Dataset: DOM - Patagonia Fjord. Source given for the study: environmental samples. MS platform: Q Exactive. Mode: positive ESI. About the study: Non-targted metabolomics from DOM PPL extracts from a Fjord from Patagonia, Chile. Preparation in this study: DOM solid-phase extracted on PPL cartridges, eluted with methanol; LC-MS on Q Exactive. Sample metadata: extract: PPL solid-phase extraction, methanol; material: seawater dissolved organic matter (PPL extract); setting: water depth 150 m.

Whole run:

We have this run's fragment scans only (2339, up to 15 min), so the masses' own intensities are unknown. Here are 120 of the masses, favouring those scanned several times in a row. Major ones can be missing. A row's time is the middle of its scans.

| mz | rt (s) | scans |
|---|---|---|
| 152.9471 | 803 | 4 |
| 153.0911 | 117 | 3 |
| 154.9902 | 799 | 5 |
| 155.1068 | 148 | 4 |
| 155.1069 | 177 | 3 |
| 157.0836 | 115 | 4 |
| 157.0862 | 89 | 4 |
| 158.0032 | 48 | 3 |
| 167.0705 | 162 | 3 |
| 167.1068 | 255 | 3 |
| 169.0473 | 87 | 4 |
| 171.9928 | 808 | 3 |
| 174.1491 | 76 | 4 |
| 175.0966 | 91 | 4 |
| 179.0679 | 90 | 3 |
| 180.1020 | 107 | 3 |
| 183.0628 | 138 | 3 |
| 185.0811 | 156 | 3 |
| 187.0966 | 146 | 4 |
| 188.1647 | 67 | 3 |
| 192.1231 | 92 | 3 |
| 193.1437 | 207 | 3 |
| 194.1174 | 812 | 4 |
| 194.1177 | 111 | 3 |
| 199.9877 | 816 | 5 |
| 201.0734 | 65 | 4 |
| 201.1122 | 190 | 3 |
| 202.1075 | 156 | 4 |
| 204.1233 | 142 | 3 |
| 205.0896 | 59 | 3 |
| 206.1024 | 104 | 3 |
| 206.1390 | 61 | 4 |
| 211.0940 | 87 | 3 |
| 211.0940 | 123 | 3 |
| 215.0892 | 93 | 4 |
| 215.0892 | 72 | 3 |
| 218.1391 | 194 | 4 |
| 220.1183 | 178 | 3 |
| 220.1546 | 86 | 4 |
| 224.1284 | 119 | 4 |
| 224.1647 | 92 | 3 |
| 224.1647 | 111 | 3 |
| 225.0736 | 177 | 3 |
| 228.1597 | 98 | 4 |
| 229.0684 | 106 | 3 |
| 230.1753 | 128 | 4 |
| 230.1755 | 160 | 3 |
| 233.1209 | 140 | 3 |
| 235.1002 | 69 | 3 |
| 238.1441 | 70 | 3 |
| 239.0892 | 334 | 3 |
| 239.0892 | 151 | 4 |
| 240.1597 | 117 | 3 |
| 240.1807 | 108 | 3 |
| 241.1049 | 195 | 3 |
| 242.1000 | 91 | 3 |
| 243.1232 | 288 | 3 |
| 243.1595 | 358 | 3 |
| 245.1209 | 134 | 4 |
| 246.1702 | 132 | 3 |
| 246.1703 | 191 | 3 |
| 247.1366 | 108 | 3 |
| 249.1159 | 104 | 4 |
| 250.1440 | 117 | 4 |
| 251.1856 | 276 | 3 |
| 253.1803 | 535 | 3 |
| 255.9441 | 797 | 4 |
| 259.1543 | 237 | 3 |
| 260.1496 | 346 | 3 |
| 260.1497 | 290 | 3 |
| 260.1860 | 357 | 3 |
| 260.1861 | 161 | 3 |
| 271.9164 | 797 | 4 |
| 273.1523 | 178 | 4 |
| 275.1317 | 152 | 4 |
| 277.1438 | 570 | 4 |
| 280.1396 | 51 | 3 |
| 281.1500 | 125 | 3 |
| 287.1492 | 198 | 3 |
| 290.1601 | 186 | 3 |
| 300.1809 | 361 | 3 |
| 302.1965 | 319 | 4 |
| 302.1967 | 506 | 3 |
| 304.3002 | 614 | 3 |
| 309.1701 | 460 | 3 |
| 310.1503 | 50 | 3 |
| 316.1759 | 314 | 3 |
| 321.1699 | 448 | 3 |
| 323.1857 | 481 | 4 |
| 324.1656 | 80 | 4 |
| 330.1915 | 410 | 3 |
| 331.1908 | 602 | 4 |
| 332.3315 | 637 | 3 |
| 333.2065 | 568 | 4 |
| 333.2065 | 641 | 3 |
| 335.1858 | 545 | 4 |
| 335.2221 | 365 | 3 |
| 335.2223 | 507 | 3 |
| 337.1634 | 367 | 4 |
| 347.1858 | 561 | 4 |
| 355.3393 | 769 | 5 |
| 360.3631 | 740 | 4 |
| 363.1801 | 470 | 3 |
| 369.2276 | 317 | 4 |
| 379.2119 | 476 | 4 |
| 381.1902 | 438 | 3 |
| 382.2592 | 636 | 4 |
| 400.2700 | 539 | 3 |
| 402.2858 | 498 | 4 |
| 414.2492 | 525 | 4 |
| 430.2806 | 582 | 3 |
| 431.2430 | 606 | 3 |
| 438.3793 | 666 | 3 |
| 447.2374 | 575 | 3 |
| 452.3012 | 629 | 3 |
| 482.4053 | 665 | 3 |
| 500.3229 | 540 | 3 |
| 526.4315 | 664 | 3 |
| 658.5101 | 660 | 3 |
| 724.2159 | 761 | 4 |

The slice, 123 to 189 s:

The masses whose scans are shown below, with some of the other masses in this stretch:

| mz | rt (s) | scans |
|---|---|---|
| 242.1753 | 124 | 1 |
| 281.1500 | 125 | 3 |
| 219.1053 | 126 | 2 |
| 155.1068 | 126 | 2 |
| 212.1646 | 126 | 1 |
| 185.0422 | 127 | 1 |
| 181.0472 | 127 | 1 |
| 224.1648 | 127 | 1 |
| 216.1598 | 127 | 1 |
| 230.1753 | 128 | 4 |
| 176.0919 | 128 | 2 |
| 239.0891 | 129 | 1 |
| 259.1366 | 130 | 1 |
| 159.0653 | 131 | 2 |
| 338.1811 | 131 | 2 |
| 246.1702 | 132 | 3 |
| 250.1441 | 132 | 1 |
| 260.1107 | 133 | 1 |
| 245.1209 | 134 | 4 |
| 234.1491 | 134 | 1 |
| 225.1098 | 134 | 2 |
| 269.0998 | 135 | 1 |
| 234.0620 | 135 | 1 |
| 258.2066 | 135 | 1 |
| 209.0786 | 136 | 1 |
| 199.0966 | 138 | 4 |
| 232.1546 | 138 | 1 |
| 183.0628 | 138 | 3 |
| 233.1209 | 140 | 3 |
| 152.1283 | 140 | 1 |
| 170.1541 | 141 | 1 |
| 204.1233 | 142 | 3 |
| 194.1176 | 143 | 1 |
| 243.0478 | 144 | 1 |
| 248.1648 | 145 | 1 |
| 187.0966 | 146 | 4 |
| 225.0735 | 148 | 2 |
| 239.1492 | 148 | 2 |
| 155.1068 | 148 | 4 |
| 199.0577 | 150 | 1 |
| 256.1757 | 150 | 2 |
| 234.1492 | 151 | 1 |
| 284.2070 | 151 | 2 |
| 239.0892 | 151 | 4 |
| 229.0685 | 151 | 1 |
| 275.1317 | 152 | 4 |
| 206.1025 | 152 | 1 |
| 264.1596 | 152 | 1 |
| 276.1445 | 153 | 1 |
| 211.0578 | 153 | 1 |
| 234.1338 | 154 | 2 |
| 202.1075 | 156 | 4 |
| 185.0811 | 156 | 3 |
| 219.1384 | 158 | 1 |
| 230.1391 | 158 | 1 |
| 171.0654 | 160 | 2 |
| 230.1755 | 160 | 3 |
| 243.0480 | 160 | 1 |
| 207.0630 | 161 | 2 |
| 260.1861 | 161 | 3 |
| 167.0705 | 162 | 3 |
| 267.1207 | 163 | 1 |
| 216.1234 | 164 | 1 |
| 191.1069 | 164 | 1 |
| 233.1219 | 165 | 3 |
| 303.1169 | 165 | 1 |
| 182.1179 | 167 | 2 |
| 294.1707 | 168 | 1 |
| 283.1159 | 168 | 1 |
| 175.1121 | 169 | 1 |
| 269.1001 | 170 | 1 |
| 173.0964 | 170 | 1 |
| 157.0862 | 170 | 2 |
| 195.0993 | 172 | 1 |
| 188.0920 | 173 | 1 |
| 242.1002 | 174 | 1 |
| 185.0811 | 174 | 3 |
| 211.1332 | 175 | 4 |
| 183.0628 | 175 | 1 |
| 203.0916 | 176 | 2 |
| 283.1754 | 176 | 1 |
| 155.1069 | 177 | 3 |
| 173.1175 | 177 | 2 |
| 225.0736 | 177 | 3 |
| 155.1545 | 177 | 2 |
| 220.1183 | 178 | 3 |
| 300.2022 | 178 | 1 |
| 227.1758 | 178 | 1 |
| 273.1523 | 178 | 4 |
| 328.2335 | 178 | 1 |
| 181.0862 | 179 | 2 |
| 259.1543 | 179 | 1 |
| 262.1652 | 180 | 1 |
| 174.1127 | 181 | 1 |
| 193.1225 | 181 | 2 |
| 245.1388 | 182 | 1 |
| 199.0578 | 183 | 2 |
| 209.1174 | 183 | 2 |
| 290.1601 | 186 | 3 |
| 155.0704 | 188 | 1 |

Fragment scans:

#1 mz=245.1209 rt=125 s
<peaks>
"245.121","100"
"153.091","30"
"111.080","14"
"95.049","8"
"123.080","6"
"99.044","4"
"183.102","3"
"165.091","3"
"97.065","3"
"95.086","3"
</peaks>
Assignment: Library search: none. Formula candidates: C12H21O3S+ 0.87. If C12H21O3S+: fragments: 183.102 C10H15O3+, 153.091 C9H13O2+, 111.080 C7H11O+, 99.044 C5H7O2+, 97.065 C6H9O+, 95.086 C7H11+, 95.049 C6H7O+.

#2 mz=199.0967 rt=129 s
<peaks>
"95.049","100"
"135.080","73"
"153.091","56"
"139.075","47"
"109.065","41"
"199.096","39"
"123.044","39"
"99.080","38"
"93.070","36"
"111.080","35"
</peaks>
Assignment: Ion C10H15O4+, likely [M+H]+ of C10H14O4; structure open. Confidence 0.85.
Fragment ions:
199.096 = precursor
153.091 = C9H13O2+
139.075 = C8H11O2+
123.044 = C7H7O2+
111.080 = C7H11O+
109.065 = C7H9O+
99.080 = C6H11O+
95.049 = C6H7O+
93.070 = C7H9+

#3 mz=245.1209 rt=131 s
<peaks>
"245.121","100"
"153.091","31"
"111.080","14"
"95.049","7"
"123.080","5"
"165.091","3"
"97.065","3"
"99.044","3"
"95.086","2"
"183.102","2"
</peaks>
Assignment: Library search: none. Formula candidates: C12H21O3S+ 0.74. If C12H21O3S+: assigned product ions: 183.102 C10H15O3+, 153.091 C9H13O2+, 111.080 C7H11O+, 99.044 C5H7O2+, 97.065 C6H9O+, 95.086 C7H11+, 95.049 C6H7O+.

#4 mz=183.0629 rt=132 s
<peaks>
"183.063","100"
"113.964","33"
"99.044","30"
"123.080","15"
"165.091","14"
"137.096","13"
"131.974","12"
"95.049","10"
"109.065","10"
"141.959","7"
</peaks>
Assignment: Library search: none. No confident formula. Low-mass fragments fit 99.044 C5H7O2+.

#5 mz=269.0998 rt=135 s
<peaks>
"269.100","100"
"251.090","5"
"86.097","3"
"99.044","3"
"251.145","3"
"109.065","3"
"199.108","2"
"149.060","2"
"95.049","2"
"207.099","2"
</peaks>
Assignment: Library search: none. No confident formula. Neutral losses: H2O to 251.090. Low-mass fragments fit 109.065 C7H9O+, 99.044 C5H7O2+, 95.049 C6H7O+, 86.097 C5H12N+. Commonly read as 86.097 (leucine or isoleucine immonium), though other structures fit.

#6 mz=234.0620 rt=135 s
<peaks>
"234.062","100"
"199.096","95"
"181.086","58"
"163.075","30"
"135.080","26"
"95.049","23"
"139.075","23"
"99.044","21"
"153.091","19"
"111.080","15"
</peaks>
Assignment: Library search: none. No confident formula. Low-mass fragments fit 99.044 C5H7O2+, 95.049 C6H7O+.

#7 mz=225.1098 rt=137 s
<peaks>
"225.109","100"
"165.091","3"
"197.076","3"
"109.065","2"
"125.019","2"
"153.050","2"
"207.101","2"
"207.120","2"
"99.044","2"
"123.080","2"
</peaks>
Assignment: Ion C10H18NaO4+, likely [M+Na]+ of C10H18O4; structure open. This scan alone may not settle the call. Confidence 0.74.
Fragment ions:
225.109 = precursor
109.065 = C7H9O+
99.044 = C5H7O2+

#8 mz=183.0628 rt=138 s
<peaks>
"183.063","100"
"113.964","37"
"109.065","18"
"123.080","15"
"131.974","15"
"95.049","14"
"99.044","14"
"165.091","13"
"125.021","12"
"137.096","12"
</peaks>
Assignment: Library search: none. No confident formula. Low-mass fragments fit 99.044 C5H7O2+.

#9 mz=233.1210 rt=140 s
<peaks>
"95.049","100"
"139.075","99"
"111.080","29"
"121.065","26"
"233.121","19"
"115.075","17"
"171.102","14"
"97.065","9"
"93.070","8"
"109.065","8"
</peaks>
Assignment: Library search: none. Formula candidates: C11H21O3S+ 0.84. If C11H21O3S+: peaks explained: 171.102 C9H15O3+, 139.075 C8H11O2+, 115.075 C6H11O2+, 111.080 C7H11O+, 109.065 C7H9O+, 97.065 C6H9O+, 95.049 C6H7O+, 93.070 C7H9+.

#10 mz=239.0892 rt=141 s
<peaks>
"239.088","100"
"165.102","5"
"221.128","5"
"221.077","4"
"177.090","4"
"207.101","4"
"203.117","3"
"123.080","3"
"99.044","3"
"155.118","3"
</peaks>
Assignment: Composition C10H16NaO5+; not identified further. This scan alone may not settle the call.

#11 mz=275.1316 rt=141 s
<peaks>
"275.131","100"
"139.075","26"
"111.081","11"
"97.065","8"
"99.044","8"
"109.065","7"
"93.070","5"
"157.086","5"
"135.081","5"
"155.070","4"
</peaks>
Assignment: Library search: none. Formula candidates: C13H23O4S+ 0.89. The first would be C13H22O4S as [M+H]+. If C13H23O4S+: assigned product ions: 157.086 C8H13O3+, 155.070 C8H11O3+, 139.075 C8H11O2+, 111.081 C7H11O+, 109.065 C7H9O+, 99.044 C5H7O2+, 97.065 C6H9O+, 93.070 C7H9+.

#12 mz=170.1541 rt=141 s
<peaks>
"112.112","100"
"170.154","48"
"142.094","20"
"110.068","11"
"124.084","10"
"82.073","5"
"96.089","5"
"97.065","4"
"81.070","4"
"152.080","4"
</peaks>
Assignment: Ion C10H20NO+, likely [M+H]+ of C10H19NO; structure open. Confidence 0.96.
Fragment ions:
170.154 = precursor
112.112 = C7H14N+
97.065 = C6H9O+

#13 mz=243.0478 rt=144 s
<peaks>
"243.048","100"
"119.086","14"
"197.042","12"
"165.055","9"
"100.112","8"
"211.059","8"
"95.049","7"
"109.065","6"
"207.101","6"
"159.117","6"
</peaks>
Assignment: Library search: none. No confident formula. Neutral losses: CH2O2 to 197.042.

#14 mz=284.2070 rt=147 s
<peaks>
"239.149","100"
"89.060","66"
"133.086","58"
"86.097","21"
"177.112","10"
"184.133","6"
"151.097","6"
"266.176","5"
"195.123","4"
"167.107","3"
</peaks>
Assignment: Composition C12H30NO6+; not identified further. Confidence 0.98.
Fragment ions:
239.149 = C10H23O6+
195.123 = C8H19O5+
184.133 = C10H18NO2+
151.097 = C6H15O4+
89.060 = C4H9O2+

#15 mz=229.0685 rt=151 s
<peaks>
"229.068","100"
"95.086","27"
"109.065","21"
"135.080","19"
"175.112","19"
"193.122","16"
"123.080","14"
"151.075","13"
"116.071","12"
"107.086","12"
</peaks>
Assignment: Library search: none. No confident formula.

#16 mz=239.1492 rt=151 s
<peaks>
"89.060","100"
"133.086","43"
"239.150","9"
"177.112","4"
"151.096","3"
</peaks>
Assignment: Composition C10H23O6+; not identified further. Confidence 1.00. Class: Organooxygen compounds.
Fragment ions:
239.150 = precursor
177.112 = C8H17O4+
89.060 = C4H9O2+

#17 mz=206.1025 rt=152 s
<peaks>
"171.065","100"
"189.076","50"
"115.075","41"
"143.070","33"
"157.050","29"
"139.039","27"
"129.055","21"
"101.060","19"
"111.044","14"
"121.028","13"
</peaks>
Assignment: Ion C8H16NO5+, likely [M+NH4]+ of C8H12O5; structure open. Confidence 0.99.
Fragment ions:
189.076 = C8H13O5+
171.065 = C8H11O4+
157.050 = C7H9O4+
143.070 = C7H11O3+
139.039 = C7H7O3+
129.055 = C6H9O3+
121.028 = C7H5O2+
115.075 = C6H11O2+
111.044 = C6H7O2+
101.060 = C5H9O2+

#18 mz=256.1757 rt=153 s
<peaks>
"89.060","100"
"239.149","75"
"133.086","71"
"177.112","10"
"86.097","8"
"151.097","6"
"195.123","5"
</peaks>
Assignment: C10H22O6, seen as [M+NH4]+; assigned to pentaethylene glycol, OCCOCCOCCOCCOCCO. Confidence 0.91.
Possible structures for C10H22O6 [M+NH4]+ (probability):
0.91 pentaethylene glycol, OCCOCCOCCOCCOCCO
0.09 other
Fragment ions:
239.149 = C10H23O6+
195.123 = C8H19O5+ (piece *OCCOCCOCCOCCO)
177.112 = C8H17O4+ (piece *CCOCCOCCOCCO)
151.097 = C6H15O4+ (piece *OCCOCCOCCO)
89.060 = C4H9O2+ (piece *CCOCCO)

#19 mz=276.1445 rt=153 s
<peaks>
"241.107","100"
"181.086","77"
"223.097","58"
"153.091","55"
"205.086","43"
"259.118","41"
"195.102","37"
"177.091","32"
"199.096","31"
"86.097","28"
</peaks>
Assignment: Composition C12H22NO6+; not identified further. Confidence 1.00.
Fragment ions:
259.118 = C12H19O6+
241.107 = C12H17O5+
223.097 = C12H15O4+
205.086 = C12H13O3+
199.096 = C10H15O4+
195.102 = C11H15O3+
181.086 = C10H13O3+
177.091 = C11H13O2+
153.091 = C9H13O2+

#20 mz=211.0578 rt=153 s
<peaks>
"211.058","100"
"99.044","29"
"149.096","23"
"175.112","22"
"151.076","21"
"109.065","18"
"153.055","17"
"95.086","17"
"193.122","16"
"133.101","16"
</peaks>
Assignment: Elutes with scan 17, and together they fit one molecule, C8H12O5, as [M+NH4]+ there and [M+Na]+ here. The ion is then C8H12NaO5+.

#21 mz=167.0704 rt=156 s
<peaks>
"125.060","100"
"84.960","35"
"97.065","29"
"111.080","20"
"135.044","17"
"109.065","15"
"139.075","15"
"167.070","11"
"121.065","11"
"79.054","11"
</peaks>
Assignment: Composition C9H11O3+; not identified further. Confidence 1.00.
Fragment ions:
167.070 = precursor
139.075 = C8H11O2+
135.044 = C8H7O2+
111.080 = C7H11O+
109.065 = C7H9O+
97.065 = C6H9O+
79.054 = C6H7+

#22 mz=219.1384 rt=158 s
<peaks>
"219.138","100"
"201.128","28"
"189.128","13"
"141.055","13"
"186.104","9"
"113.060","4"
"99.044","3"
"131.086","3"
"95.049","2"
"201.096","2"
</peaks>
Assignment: Composition C14H19O2+; not identified further. Confidence 1.00.
Possible structures (probability):
0.32 Pterosin B, Cc1cc2c(c(C)c1CCO)C(=O)C(C)C2 as [M+H]+
0.03 6-(2-hydroxyethyl)-2,5,7-trimethyl-3H-inden-4-ol, CC1=Cc2c(C)c(CCO)c(C)c(O)c2C1 as [M+H]+
0.03 Sterostrein L, CC1(C)C=C2C(=O)C=C(CCO)C(C)(O)C2C1 as [M+H-H2O]+
0.62 other
Fragment ions:
219.138 = precursor
201.128 = C14H17O+
189.128 = C13H17O+
186.104 = C13H14O+•
131.086 = C10H11+
113.060 = C6H9O2+
99.044 = C5H7O2+
95.049 = C6H7O+

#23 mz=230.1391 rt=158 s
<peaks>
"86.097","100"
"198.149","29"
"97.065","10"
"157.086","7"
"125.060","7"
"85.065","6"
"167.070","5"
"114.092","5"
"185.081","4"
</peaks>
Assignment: Composition C11H20NO4+; not identified further. Confidence 0.98.
Fragment ions:
167.070 = C9H11O3+
157.086 = C8H13O3+
97.065 = C6H9O+
85.065 = C5H9O+

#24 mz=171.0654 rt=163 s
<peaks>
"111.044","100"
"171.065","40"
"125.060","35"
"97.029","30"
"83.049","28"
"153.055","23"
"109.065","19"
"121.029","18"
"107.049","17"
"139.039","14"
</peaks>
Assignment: Ion C8H11O4+, likely [M+H]+ of C8H10O4; structure open. Confidence 0.81.
Fragment ions:
171.065 = precursor
153.055 = C8H9O3+
139.039 = C7H7O3+
121.029 = C7H5O2+
111.044 = C6H7O2+
109.065 = C7H9O+
107.049 = C7H7O+
97.029 = C5H5O2+
83.049 = C5H7O+

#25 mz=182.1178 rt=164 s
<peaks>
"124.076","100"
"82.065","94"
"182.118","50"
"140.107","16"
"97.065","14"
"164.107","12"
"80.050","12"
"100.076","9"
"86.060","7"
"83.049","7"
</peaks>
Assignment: Composition C10H16NO2+; not identified further. Confidence 1.00.
Fragment ions:
182.118 = precursor
164.107 = C10H14NO+
140.107 = C8H14NO+
124.076 = C7H10NO+
100.076 = C5H10NO+
97.065 = C6H9O+
86.060 = C4H8NO+
83.049 = C5H7O+
82.065 = C5H8N+
80.050 = C5H6N+

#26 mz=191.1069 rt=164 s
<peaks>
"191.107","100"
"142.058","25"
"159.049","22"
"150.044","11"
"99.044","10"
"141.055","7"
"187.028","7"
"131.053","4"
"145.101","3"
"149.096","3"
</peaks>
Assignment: Ion formula probably C12H15O2+.

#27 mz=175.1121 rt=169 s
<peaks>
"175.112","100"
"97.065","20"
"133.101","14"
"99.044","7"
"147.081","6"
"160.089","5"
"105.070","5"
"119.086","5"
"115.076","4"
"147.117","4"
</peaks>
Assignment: Composition C12H15O+; not identified further. Confidence 0.92.
Fragment ions:
175.112 = precursor
160.089 = C11H12O+•
147.117 = C11H15+
147.081 = C10H11O+
119.086 = C9H11+
105.070 = C8H9+
97.065 = C6H9O+

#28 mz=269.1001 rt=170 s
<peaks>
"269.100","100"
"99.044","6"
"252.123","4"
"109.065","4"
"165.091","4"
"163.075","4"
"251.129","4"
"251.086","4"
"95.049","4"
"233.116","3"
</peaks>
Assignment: Ion formula probably C11H18NaO6+. This spectrum alone may not be enough to confirm it. Confidence 0.53.
Fragment ions:
269.100 = precursor
163.075 = C10H11O2+
109.065 = C7H9O+
99.044 = C5H7O2+
95.049 = C6H7O+

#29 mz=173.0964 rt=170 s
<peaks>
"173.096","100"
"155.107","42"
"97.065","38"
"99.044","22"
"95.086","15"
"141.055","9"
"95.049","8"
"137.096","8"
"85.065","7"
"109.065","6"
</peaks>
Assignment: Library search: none. No confident formula. Neutral losses: C6H6 to 95.049. Low-mass fragments fit 95.086 C7H11+, 95.049 C6H7O+.

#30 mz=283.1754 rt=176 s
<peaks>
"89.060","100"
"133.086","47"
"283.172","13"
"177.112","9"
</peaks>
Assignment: Putatively Hexaethylene glycol (C12H26O7, [M+H]+): C(COCCO)OCCOCCOCCOCCO. Belongs to Organic oxygen compounds / Organooxygen compounds.
Fragment ions:
177.112 = C8H17O4+ (piece *CCOCCOCCOCCO)
89.060 = C4H9O2+ (piece *CCOCCO)

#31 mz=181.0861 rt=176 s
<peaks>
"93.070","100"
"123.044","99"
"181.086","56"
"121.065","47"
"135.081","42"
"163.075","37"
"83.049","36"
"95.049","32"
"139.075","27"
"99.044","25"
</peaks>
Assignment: Composition C10H13O3+; not identified further. May be an in-source fragment. Confidence 1.00.
Fragment ions:
181.086 = precursor
163.075 = C10H11O2+
139.075 = C8H11O2+
123.044 = C7H7O2+
99.044 = C5H7O2+
95.049 = C6H7O+
93.070 = C7H9+
83.049 = C5H7O+

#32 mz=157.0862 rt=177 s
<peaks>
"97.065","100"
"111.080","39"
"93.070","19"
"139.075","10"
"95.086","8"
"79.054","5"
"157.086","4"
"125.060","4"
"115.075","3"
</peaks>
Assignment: Ion C8H13O3+, likely [M+H]+ of C8H12O3; structure open. Confidence 0.92. Class: Lactones.
Possible structures for C8H12O3 [M+H]+ (probability):
0.12 4-(3-oxobutyl)oxolan-2-one, CC(=O)CCC1COC(=O)C1
0.07 5-(3-oxobutyl)oxolan-2-one, CC(=O)CCC1CCC(=O)O1
0.06 5,5-dimethyl-3,3a,6,6a-tetrahydrofuro[3,2-b]furan-2-one, CC1(C)CC2OC(=O)CC2O1
0.75 other
Fragment ions:
157.086 = precursor
139.075 = C8H11O2+
111.080 = C7H11O+
97.065 = C6H9O+
95.086 = C7H11+
93.070 = C7H9+
79.054 = C6H7+

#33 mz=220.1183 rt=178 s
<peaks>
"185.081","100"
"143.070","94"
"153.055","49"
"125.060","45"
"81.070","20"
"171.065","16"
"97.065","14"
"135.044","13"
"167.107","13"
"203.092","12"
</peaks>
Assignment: Ion C9H18NO5+, likely [M+NH4]+ of C9H14O5; structure open. Confidence 0.93.
Fragment ions:
203.092 = C9H15O5+
185.081 = C9H13O4+
171.065 = C8H11O4+
153.055 = C8H9O3+
143.070 = C7H11O3+
135.044 = C8H7O2+
97.065 = C6H9O+
81.070 = C6H9+

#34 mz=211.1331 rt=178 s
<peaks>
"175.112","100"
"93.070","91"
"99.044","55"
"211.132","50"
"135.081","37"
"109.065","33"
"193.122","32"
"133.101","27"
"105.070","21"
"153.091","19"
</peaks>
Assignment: Composition C12H19O3+; not identified further. Confidence 1.00.
Fragment ions:
211.132 = precursor
193.122 = C12H17O2+
175.112 = C12H15O+
153.091 = C9H13O2+
109.065 = C7H9O+
105.070 = C8H9+
99.044 = C5H7O2+
93.070 = C7H9+

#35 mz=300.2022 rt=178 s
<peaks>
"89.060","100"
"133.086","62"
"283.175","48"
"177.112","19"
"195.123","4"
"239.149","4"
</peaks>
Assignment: Appears at about the same time as scan 30, and together they fit one molecule, C12H26O7, as [M+H]+ there and [M+NH4]+ here. C12H26O7, seen as [M+NH4]+; assigned to Hexaethylene glycol, OCCOCCOCCOCCOCCOCCO. Confidence 0.95. Class: Organooxygen compounds.
Possible structures for C12H26O7 [M+NH4]+ (probability):
0.95 Hexaethylene glycol, OCCOCCOCCOCCOCCOCCO
0.05 other
Fragment ions:
283.175 = C12H27O7+
195.123 = C8H19O5+ (piece *OCCOCCOCCOCCO)
89.060 = C4H9O2+ (piece *CCOCCO)

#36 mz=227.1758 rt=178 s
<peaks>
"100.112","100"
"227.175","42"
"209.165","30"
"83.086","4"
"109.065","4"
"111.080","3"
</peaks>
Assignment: Composition C12H23N2O2+; not identified further. Confidence 1.00.
Fragment ions:
227.175 = precursor
209.165 = C12H21N2O+
100.112 = C6H14N+
83.086 = C6H11+

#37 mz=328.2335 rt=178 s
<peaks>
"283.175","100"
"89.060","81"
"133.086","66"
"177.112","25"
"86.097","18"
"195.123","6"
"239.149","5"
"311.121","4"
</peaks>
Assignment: Ion C14H34NO7+, likely [M+NH4]+ of C14H30O7; structure open. Confidence 0.95. Class: Organooxygen compounds.
Fragment ions:
283.175 = C12H27O7+
239.149 = C10H23O6+
195.123 = C8H19O5+
177.112 = C8H17O4+
89.060 = C4H9O2+

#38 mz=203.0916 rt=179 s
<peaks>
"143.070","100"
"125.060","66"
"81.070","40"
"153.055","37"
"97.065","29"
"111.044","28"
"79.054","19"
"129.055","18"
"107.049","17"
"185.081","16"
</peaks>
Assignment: Comes out with scan 33, and the two masses fit one molecule, C9H14O5, as [M+NH4]+ there and [M+H]+ here. The ion is then C9H15O5+.
Fragment ions:
185.081 = C9H13O4+
153.055 = C8H9O3+
143.070 = C7H11O3+
129.055 = C6H9O3+
111.044 = C6H7O2+
107.049 = C7H7O+
97.065 = C6H9O+
81.070 = C6H9+
79.054 = C6H7+

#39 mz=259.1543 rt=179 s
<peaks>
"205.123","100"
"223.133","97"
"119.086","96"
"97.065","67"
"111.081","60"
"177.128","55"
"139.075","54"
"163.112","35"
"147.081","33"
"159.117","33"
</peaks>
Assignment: Composition C13H23O5+; not identified further. Confidence 0.99.
Fragment ions:
223.133 = C13H19O3+
205.123 = C13H17O2+
177.128 = C12H17O+
163.112 = C11H15O+
159.117 = C12H15+
147.081 = C10H11O+
139.075 = C8H11O2+
119.086 = C9H11+
111.081 = C7H11O+
97.065 = C6H9O+

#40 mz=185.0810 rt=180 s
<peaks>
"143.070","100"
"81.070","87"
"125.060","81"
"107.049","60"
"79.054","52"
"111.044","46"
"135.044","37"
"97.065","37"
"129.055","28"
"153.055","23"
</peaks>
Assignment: Comes out with scan 33, and together they fit one molecule, C9H14O5, as [M+NH4]+ there and [M+H-H2O]+ here. That would make the ion C9H13O4+.
Fragment ions:
153.055 = C8H9O3+
143.070 = C7H11O3+
135.044 = C8H7O2+
129.055 = C6H9O3+
111.044 = C6H7O2+
107.049 = C7H7O+
97.065 = C6H9O+
81.070 = C6H9+
79.054 = C6H7+

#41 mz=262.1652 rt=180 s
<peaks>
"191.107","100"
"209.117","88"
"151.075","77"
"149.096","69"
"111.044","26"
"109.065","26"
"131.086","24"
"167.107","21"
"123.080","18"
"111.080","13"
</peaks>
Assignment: Composition C12H24NO5+; not identified further. Confidence 1.00.
Fragment ions:
209.117 = C12H17O3+
191.107 = C12H15O2+
167.107 = C10H15O2+
151.075 = C9H11O2+
131.086 = C10H11+
111.080 = C7H11O+
111.044 = C6H7O2+
109.065 = C7H9O+

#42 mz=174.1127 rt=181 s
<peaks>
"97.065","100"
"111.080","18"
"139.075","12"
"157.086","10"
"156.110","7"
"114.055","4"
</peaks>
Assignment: Ion C8H16NO3+, likely [M+NH4]+ of C8H12O3; structure open. This scan alone may not settle the call. Confidence 0.88.
Fragment ions:
157.086 = C8H13O3+
139.075 = C8H11O2+
111.080 = C7H11O+
97.065 = C6H9O+

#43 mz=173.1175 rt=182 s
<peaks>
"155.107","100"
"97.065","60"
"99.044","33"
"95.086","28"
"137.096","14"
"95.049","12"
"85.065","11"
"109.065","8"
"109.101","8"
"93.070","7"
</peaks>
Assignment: Level 3: related to the [M+H]+ ion of gamma-Decalactone, CCCCCCC1CCC(=O)O1, with +O -CH2 (+1.9793 Da). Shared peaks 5, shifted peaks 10. Likely C9H16O3, observed as [M+H]+. The link is tentative.
Fragment ions:
155.107 = C9H15O2+
137.096 = C9H13O+
109.101 = C8H13+
109.065 = C7H9O+
99.044 = C5H7O2+
97.065 = C6H9O+
95.086 = C7H11+
95.049 = C6H7O+
93.070 = C7H9+
85.065 = C5H9O+

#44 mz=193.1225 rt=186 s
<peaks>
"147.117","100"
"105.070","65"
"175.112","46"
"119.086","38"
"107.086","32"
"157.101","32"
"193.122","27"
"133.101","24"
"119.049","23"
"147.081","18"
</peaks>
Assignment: Composition C12H17O2+; not identified further. Confidence 1.00.
Fragment ions:
193.122 = precursor
175.112 = C12H15O+
157.101 = C12H13+
147.117 = C11H15+
147.081 = C10H11O+
119.086 = C9H11+
119.049 = C8H7O+
107.086 = C8H11+
105.070 = C8H9+

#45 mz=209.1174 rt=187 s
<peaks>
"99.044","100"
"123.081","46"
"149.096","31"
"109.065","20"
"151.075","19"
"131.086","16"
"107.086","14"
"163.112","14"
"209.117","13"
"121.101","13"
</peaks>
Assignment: Composition C12H17O3+; not identified further. Confidence 1.00.
Fragment ions:
209.117 = precursor
163.112 = C11H15O+
151.075 = C9H11O2+
131.086 = C10H11+
109.065 = C7H9O+
107.086 = C8H11+
99.044 = C5H7O2+

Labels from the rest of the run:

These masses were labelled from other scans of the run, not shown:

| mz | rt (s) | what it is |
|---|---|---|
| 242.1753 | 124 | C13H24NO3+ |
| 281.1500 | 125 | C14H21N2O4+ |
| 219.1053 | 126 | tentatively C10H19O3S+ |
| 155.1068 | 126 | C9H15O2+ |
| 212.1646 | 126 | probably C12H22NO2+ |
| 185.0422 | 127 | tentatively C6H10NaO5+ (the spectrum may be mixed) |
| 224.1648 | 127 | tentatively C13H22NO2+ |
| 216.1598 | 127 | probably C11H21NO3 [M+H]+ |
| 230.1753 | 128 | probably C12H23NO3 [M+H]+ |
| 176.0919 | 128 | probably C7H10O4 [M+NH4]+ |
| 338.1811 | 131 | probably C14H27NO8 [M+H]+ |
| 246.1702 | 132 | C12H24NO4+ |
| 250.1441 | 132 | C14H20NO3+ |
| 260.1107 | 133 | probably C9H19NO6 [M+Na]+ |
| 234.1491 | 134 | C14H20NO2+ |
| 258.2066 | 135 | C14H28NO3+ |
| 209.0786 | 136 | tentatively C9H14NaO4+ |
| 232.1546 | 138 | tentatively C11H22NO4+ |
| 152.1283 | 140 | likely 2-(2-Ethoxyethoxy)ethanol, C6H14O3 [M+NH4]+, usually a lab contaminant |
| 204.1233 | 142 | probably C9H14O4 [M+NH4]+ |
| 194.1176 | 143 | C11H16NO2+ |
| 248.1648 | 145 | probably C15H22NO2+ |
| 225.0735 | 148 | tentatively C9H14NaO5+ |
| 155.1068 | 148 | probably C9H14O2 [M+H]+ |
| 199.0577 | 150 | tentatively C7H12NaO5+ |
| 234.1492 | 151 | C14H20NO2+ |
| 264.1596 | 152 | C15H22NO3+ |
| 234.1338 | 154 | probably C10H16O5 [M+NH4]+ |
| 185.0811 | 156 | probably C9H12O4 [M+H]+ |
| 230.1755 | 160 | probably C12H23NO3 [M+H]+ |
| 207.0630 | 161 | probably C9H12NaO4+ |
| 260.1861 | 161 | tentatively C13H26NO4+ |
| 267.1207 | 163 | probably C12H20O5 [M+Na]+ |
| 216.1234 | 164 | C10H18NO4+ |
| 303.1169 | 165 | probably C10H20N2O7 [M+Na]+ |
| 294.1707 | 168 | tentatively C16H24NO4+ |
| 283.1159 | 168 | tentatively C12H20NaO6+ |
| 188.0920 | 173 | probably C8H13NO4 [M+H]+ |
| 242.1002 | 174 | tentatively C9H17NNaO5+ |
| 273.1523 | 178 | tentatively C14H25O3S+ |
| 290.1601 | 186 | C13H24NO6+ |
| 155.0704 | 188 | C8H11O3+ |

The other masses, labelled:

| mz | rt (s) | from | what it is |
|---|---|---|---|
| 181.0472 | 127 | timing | probably [M+Na]+ of the molecule that gives 176.0919 (C7H10O4) |
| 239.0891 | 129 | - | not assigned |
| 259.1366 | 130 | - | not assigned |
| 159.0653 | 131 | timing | probably [M+H]+ of the molecule that gives 176.0919 (C7H10O4) |
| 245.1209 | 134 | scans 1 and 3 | not assigned |
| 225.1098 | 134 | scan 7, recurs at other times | probably C10H18O4 [M+Na]+ (perhaps background, or a peak's tail) |
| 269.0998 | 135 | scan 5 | not assigned |
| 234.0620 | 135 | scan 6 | not assigned |
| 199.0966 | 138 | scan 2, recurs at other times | probably C10H14O4 [M+H]+ (perhaps background, or a peak's tail) |
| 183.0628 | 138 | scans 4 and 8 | not assigned |
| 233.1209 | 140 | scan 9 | not assigned |
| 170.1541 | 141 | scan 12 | probably C10H19NO [M+H]+ |
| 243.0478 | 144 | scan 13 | not assigned |
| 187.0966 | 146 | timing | probably [M+H]+ of the molecule that gives 204.1233 (C9H14O4) |
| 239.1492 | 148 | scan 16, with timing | probably [M+H]+ of the molecule that gives 256.1757 (pentaethylene glycol), usually a lab contaminant |
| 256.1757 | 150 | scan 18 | pentaethylene glycol, C10H22O6 [M+NH4]+, usually a lab contaminant |
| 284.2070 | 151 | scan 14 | C12H30NO6+ |
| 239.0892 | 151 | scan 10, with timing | probably [M+Na]+ of the molecule that gives 234.1338 (C10H16O5) |
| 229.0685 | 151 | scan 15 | not assigned |
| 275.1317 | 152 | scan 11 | not assigned |
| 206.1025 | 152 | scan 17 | probably C8H12O5 [M+NH4]+ |
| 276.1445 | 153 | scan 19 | C12H22NO6+ |
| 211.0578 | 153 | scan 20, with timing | probably [M+Na]+ of the molecule that gives 206.1025 (C8H12O5) |
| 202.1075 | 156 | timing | probably [M+NH4]+ of the molecule that gives 185.0811 (C9H12O4) |
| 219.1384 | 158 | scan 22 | C14H19O2+ |
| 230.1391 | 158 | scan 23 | C11H20NO4+ |
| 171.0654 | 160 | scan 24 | probably C8H10O4 [M+H]+ |
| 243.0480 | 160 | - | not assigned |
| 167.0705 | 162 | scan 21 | C9H11O3+ |
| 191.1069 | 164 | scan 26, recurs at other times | tentatively C12H15O2+ (perhaps background, or a peak's tail) |
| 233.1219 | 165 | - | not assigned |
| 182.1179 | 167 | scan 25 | C10H16NO2+ |
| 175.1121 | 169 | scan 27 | C12H15O+ |
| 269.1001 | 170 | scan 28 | tentatively C11H18NaO6+ |
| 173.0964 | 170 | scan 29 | not assigned |
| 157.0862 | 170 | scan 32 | probably C8H12O3 [M+H]+ |
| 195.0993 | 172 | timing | probably [M+Na]+ of the molecule that gives 173.1175 (C9H16O3) |
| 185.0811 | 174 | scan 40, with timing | probably [M+H-H2O]+ of the molecule that gives 220.1183 (C9H14O5) |
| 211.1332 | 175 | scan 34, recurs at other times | C12H19O3+ (perhaps background, or a peak's tail) |
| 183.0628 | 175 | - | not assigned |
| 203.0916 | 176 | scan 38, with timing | probably [M+H]+ of the molecule that gives 220.1183 (C9H14O5) |
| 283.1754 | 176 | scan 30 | putatively Hexaethylene glycol, C12H26O7 [M+H]+, usually a lab contaminant |
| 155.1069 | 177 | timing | probably [M+H-H2O]+ of the molecule that gives 173.1175 (C9H16O3) |
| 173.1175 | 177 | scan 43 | probably C9H16O3 [M+H]+ |
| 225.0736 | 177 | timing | probably [M+Na]+ of the molecule that gives 220.1183 (C9H14O5) |
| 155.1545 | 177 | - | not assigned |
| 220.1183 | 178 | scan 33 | probably C9H14O5 [M+NH4]+ |
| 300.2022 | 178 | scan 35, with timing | probably [M+NH4]+ of the molecule that gives 283.1754 (putatively Hexaethylene glycol), usually a lab contaminant |
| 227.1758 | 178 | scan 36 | C12H23N2O2+ |
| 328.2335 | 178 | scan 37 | probably C14H30O7 [M+NH4]+ |
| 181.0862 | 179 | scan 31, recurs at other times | C10H13O3+ (perhaps background, or a peak's tail) |
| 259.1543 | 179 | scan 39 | C13H23O5+ |
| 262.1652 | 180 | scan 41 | C12H24NO5+ |
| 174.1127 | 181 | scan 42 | probably C8H12O3 [M+NH4]+ |
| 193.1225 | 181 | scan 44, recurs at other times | C12H17O2+ (perhaps background, or a peak's tail) |
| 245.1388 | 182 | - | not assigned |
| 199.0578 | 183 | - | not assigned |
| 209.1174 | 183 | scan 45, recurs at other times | C12H17O3+ (perhaps background, or a peak's tail) |

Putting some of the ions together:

- At 128 s, 3 masses probably come from one molecule, C7H10O4: 176.0919 [M+NH4]+, 159.0653 [M+H]+ and 181.0472 [M+Na]+.
- At 142 s, 2 masses probably come from one molecule, C9H14O4: 204.1233 [M+NH4]+ and 187.0966 [M+H]+.
- At 150 s, 2 masses probably come from one molecule, pentaethylene glycol (C10H22O6), usually a lab contaminant: 256.1757 [M+NH4]+ and 239.1492 [M+H]+.
- At 152 s, 2 masses probably come from one molecule, C8H12O5: 206.1025 [M+NH4]+ and 211.0578 [M+Na]+.
- At 154 s, 2 masses probably come from one molecule, C10H16O5: 234.1338 [M+NH4]+ and 239.0892 [M+Na]+.
- At 156 s, 2 masses probably come from one molecule, C9H12O4: 185.0811 [M+H]+ and 202.1075 [M+NH4]+.
- At 176 s, 2 masses probably come from one molecule, putatively Hexaethylene glycol (C12H26O7), usually a lab contaminant: 283.1754 [M+H]+ and 300.2022 [M+NH4]+.
- At 177 s, 3 masses probably come from one molecule, C9H16O3: 173.1175 [M+H]+, 195.0993 [M+Na]+ and 155.1069 [M+H-H2O]+.
- At 178 s, 4 masses probably come from one molecule, C9H14O5: 220.1183 [M+NH4]+, 203.0916 [M+H]+, 225.0736 [M+Na]+ and 185.0811 [M+H-H2O]+.